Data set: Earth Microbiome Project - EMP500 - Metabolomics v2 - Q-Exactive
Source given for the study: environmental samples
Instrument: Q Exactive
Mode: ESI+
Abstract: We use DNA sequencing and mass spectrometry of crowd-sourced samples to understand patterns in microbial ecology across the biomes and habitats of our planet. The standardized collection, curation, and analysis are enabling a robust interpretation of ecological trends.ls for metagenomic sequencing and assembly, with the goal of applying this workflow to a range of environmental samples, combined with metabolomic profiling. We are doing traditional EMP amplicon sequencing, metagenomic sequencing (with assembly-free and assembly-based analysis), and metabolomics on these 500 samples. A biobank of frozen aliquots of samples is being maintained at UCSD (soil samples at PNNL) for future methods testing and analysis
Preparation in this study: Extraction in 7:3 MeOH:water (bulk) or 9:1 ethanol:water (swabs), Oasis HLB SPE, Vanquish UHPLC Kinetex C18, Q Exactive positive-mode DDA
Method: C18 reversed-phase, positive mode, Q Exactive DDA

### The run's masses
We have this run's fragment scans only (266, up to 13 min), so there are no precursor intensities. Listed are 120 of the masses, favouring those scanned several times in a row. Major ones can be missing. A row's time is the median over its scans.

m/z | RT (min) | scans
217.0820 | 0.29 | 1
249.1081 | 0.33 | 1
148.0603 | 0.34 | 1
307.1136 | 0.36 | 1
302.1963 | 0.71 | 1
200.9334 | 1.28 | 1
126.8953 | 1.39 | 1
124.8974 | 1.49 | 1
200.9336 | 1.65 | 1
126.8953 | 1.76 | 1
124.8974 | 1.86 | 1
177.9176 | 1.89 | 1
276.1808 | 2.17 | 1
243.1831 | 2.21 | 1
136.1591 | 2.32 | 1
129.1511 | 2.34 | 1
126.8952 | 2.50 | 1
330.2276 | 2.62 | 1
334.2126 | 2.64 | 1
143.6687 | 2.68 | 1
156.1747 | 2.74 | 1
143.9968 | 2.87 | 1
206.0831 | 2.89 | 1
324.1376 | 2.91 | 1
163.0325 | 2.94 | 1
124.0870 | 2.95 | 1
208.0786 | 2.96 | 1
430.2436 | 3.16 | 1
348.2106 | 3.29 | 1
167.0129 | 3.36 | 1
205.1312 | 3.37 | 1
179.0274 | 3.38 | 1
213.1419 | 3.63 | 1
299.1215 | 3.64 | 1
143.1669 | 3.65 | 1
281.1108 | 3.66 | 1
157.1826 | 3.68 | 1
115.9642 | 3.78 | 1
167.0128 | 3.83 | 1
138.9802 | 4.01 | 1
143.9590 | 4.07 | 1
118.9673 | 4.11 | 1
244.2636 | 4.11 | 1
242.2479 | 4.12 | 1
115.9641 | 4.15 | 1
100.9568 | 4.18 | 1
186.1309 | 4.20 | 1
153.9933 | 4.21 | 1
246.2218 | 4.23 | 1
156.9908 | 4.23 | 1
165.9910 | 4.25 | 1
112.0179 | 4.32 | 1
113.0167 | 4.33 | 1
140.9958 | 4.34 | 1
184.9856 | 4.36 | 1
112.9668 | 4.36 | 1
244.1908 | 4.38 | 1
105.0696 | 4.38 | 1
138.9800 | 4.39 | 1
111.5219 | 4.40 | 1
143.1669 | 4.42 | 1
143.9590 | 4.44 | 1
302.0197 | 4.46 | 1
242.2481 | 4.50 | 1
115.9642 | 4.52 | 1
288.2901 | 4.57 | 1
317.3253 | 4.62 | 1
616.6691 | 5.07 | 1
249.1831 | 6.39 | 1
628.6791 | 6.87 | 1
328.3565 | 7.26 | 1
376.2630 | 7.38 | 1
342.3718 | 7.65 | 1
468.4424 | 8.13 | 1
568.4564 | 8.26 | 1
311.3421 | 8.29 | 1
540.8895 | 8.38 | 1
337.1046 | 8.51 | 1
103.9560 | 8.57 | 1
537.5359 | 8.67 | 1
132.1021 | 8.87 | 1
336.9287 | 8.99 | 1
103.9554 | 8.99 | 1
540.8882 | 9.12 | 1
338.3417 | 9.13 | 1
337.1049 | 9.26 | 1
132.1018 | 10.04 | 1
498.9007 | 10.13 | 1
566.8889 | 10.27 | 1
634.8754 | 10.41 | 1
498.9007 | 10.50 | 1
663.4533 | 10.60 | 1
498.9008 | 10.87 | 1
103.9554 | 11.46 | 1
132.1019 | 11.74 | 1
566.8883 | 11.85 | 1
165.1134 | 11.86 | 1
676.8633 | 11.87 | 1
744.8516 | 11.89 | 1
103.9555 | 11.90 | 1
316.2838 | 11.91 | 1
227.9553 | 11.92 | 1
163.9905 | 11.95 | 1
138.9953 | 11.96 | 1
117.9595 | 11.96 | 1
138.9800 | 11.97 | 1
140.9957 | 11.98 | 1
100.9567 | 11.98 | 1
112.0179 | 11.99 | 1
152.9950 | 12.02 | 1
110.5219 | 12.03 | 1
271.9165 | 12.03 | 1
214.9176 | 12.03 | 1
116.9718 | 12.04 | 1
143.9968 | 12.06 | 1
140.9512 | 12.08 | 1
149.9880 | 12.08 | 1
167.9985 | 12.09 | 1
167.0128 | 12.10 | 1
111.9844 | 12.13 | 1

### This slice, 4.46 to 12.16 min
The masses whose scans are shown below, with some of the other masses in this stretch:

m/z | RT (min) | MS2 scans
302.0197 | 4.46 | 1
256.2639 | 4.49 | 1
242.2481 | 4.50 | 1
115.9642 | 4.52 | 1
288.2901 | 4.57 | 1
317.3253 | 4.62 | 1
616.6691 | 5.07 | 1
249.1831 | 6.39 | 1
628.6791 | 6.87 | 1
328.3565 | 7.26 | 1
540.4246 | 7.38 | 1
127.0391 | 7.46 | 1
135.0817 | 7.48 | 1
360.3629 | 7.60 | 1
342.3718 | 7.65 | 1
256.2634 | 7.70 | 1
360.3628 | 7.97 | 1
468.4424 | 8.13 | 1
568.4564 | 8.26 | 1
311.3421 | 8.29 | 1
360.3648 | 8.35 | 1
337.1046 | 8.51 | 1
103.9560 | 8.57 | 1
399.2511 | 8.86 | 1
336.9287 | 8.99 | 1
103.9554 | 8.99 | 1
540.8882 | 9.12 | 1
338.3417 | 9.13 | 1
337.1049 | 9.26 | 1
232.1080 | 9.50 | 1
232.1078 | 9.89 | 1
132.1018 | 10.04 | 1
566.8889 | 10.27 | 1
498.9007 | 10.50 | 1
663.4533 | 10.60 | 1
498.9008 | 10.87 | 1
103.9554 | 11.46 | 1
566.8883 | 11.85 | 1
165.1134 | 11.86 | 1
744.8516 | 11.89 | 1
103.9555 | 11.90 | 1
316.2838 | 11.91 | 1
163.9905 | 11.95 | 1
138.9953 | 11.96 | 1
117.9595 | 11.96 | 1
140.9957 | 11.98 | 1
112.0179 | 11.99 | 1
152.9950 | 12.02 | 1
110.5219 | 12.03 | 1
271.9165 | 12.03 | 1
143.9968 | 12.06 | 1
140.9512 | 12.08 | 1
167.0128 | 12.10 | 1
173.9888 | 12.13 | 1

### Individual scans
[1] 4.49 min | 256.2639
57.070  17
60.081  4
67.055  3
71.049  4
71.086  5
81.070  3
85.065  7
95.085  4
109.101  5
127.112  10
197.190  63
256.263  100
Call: C16H34NO+; most likely C16H34NO as [M]+. No structure assigned.
Assigned peaks: 57.070: C4H9+; 60.081: C3H10N+; 67.055: C5H7+; 71.049: C4H7O+; 71.086: C5H11+; 81.070: C6H9+; 85.065: C5H9O+; 95.085: C7H11+; 109.101: C8H13+; 127.112: C8H15O+; 197.190: C13H25O+; 256.263: C16H34NO+ precursor
Ranked candidates for C16H34NO [M]+: CCCCCCCC(=O)CCCCC[N+](C)(C)C (in silico), p=0.16; none of these, p=0.84

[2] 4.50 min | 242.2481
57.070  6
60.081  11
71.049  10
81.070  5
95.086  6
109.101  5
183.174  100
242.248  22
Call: C15H32NO+; most likely C15H32NO as [M]+. No structure assigned.
Assigned peaks: 57.070: C4H9+; 60.081: C3H10N+; 71.049: C4H7O+; 81.070: C6H9+; 95.086: C7H11+; 109.101: C8H13+; 183.174: C12H23O+; 242.248: C15H32NO+ precursor
Ranked candidates for C15H32NO [M]+: CCCCCCCC(=O)CCCC[N+](C)(C)C (in silico), p=0.20; none of these, p=0.80

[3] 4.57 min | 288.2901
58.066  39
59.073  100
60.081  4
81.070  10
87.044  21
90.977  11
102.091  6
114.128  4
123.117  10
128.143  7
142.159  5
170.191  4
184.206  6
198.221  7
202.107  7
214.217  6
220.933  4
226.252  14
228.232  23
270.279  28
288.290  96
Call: The ion is C17H38NO2+.
Assigned peaks: 58.066: C3H8N+; 60.081: C3H10N+; 81.070: C6H9+; 87.044: C4H7O2+; 102.091: C5H12NO+; 114.128: C7H16N+; 123.117: C9H15+; 128.143: C8H18N+; 142.159: C9H20N+; 170.191: C11H24N+; 184.206: C12H26N+; 198.221: C13H28N+; 214.217: C13H28NO+; 226.252: C15H32N+; 228.232: C14H30NO+; 270.279: C17H36NO+; 288.290: C17H38NO2+ precursor

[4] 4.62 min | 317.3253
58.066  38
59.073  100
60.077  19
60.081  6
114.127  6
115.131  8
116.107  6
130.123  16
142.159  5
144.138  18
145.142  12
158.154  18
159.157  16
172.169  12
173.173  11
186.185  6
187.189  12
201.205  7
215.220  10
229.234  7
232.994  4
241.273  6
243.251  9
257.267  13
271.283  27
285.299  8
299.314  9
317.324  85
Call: Neutral losses: C2H6O to 271.283. Small ions: 142.159 C9H20N+, 116.107 C6H14NO+, 114.127 C7H16N+, 60.081 C3H10N+, 58.066 C3H8N+. No formula scored well. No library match.

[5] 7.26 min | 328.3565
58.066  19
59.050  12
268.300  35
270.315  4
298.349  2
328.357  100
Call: Tentative formulas, best first: C21H46NO+, score 0.56. Top candidate: [M+H]+ of C21H45NO. Assuming C21H46NO+: assigned ions: 270.315 C18H40N+, 268.300 C18H38N+, 59.050 C3H7O+, 58.066 C3H8N+. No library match.

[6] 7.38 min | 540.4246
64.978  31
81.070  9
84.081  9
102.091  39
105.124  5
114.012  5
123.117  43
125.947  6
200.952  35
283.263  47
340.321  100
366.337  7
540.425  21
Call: C31H58NO6+; most likely C31H57NO6 as [M+H]+. No structure assigned. Class: Fatty Acyls.
Assigned peaks: 81.070: C6H9+; 84.081: C5H10N+; 102.091: C5H12NO+; 123.117: C9H15+; 283.263: C18H35O2+; 340.321: C21H42NO2+; 366.337: C23H44NO2+; 540.425: C31H58NO6+ precursor
Ranked candidates for C31H57NO6 [M+H]+: CCCCCCCCCCCCCCCC(=O)OCCN1C(C)(C)CC(OC(=O)CCC(=O)O)CC1(C)C (in silico), p=0.23; none of these, p=0.77

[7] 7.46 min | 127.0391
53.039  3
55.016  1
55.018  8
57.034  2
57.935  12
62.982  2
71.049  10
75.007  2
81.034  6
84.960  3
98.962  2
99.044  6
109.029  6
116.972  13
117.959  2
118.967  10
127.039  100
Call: The ion is C6H7O3+.

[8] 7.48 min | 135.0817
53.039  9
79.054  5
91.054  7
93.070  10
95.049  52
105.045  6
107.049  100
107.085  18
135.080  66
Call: Small ions: 107.085 C8H11+, 107.049 C7H7O+, 95.049 C6H7O+, 93.070 C7H9+, 91.054 C7H7+, 79.054 C6H7+, 53.039 C4H5+. No formula scored well. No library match.

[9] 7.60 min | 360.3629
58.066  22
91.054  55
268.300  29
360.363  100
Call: Cetalkonium, CCCCCCCCCCCCCCCC[N+](C)(C)Cc1ccccc1 or a close isomer (C25H46N, [M]+). Class: Benzene and substituted derivatives.
Assigned peaks: 58.066: C3H8N+; 91.054: C7H7+; 268.300: C18H38N+; 360.363: C25H46N+ precursor

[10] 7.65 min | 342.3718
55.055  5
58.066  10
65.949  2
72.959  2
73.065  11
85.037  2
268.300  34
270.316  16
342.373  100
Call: Tentative formulas, best first: C22H48NO+, score 0.51. Assuming C22H48NO+: fragment formulas: 270.316 C18H40N+, 268.300 C18H38N+, 73.065 C4H9O+, 58.066 C3H8N+, 55.055 C4H7+. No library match.

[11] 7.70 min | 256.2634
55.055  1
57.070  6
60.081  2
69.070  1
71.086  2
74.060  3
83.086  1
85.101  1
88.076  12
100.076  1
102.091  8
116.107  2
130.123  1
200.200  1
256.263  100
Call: [M+H]+, C16H33NO, CCCCCCCCCCCCCCCC(N)=O, Palmitamide [level 2] The spectrum does not place double bonds or branches. (Fatty Acyls).
Assigned peaks: 55.055: C4H7+; 57.070: C4H9+; 69.070: C5H9+; 71.086: C5H11+; 74.060: C3H8NO+; 83.086: C6H11+; 85.101: C6H13+; 88.076: C4H10NO+; 100.076: C5H10NO+; 102.091: C5H12NO+; 116.107: C6H14NO+; 130.123: C7H16NO+; 256.263: C16H34NO+ precursor

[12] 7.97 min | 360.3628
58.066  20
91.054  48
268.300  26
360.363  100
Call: Cetalkonium, CCCCCCCCCCCCCCCC[N+](C)(C)Cc1ccccc1 or a close isomer (C25H46N, [M]+). Class: Benzene and substituted derivatives.
Assigned peaks: 58.066: C3H8N+; 91.054: C7H7+; 268.300: C18H38N+; 360.363: C25H46N+ precursor

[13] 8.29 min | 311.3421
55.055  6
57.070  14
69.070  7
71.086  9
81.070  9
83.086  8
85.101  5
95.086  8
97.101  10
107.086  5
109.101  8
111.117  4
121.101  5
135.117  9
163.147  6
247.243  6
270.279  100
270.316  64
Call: Small ions: 109.101 C8H13+, 97.101 C7H13+, 95.086 C7H11+, 83.086 C6H11+, 81.070 C6H9+, 71.086 C5H11+, 69.070 C5H9+, 57.070 C4H9+, 55.055 C4H7+. No formula scored well. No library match.

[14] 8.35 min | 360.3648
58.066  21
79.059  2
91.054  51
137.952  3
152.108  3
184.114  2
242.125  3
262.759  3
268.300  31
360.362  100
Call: Small ions: 91.054 C7H7+, 58.066 C3H8N+. No formula scored well. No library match.

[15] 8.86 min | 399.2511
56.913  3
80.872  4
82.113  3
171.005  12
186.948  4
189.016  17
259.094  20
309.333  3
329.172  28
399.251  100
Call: Tentative composition C23H36NaO4+. Class: Benzene and substituted derivatives.
Assigned peaks: 189.016: C8H6NaO4+; 259.094: C13H16NaO4+; 329.172: C18H26NaO4+; 399.251: C23H36NaO4+ precursor
Ranked candidates for C23H36O4 [M+Na]+: 2-O-decyl 1-O-pentyl benzene-1,2-dicarboxylate, CCCCCCCCCCOC(=O)c1ccccc1C(=O)OCCCCC, p=0.20; CC(C)CCCCCCCOC(=O)c1ccccc1C(=O)OCCC(C)C, p=0.12; 1-O-decyl 2-O-(3-methylbutyl) benzene-1,2-dicarboxylate, CCCCCCCCCCOC(=O)c1ccccc1C(=O)OCCC(C)C, p=0.10; 2-O-decan-2-yl 1-O-pentyl benzene-1,2-dicarboxylate, CCCCCCCCC(C)OC(=O)c1ccccc1C(=O)OCCCCC, p=0.07; CCCCCCCCCCOC(=O)c1ccccc1C(=O)OCC(C)(C)C, p=0.07; none of these, p=0.44

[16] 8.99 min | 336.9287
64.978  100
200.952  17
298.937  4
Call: Likely inorganic or metal-containing ion.

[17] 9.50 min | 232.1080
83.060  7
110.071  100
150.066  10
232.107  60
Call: The ion is C12H14N3O2+.
Assigned peaks: 83.060: C4H7N2+; 110.071: C5H8N3+; 150.066: C7H8N3O+; 232.107: C12H14N3O2+ precursor

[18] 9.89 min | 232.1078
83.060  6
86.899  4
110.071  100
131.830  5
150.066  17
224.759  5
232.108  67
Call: The ion is C12H14N3O2+.
Assigned peaks: 83.060: C4H7N2+; 110.071: C5H8N3+; 150.066: C7H8N3O+; 232.108: C12H14N3O2+ precursor

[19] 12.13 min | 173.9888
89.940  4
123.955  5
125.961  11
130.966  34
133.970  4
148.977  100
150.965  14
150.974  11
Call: Likely inorganic or metal-containing ion.

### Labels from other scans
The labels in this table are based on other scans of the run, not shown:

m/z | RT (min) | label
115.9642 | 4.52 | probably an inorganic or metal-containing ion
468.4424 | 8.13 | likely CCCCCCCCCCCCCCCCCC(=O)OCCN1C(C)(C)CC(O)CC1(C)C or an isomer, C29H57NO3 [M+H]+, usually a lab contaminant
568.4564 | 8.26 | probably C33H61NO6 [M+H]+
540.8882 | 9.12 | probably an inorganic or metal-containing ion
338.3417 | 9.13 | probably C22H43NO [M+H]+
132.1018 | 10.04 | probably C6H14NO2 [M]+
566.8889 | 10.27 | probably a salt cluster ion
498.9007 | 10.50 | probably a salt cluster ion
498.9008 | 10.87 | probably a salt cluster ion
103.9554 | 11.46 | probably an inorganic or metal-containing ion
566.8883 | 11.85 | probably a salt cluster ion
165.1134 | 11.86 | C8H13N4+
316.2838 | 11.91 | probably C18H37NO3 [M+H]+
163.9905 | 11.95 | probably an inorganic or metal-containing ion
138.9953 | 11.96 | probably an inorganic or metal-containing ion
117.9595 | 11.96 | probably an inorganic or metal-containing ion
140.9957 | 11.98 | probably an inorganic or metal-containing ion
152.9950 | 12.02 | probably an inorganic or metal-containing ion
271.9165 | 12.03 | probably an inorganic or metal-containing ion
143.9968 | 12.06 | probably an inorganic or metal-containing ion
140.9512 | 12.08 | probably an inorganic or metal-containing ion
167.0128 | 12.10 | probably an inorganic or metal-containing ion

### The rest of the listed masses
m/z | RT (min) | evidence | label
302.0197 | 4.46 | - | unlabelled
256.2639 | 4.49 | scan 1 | probably C16H34NO [M]+
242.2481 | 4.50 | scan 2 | probably C15H32NO [M]+
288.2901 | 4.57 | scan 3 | C17H38NO2+
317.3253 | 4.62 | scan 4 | unlabelled
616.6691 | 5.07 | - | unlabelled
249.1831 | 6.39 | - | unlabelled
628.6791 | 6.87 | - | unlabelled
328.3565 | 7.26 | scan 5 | unlabelled
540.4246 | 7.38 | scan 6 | probably C31H57NO6 [M+H]+
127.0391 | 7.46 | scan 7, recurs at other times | probably C6H7O3+ (perhaps background, or a peak's tail)
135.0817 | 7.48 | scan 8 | unlabelled
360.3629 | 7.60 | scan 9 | Cetalkonium or an isomer, C25H46N [M]+, usually a lab contaminant
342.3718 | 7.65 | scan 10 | unlabelled
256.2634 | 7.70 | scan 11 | putatively Palmitamide or an isomer, C16H33NO [M+H]+, usually a lab contaminant
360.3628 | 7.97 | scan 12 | Cetalkonium or an isomer, C25H46N [M]+, usually a lab contaminant
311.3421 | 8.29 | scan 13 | unlabelled
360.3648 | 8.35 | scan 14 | unlabelled
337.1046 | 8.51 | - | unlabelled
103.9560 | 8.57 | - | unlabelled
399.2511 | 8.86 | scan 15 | tentatively C23H36NaO4+
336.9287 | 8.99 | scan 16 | probably an inorganic or metal-containing ion
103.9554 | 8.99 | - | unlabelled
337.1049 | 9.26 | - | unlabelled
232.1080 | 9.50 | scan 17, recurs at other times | C12H14N3O2+ (perhaps background, or a peak's tail)
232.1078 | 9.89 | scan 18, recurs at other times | C12H14N3O2+ (perhaps background, or a peak's tail)
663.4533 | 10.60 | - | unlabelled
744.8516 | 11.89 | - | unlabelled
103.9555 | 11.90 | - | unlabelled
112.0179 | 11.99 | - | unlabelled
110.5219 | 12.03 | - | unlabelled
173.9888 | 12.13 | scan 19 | probably an inorganic or metal-containing ion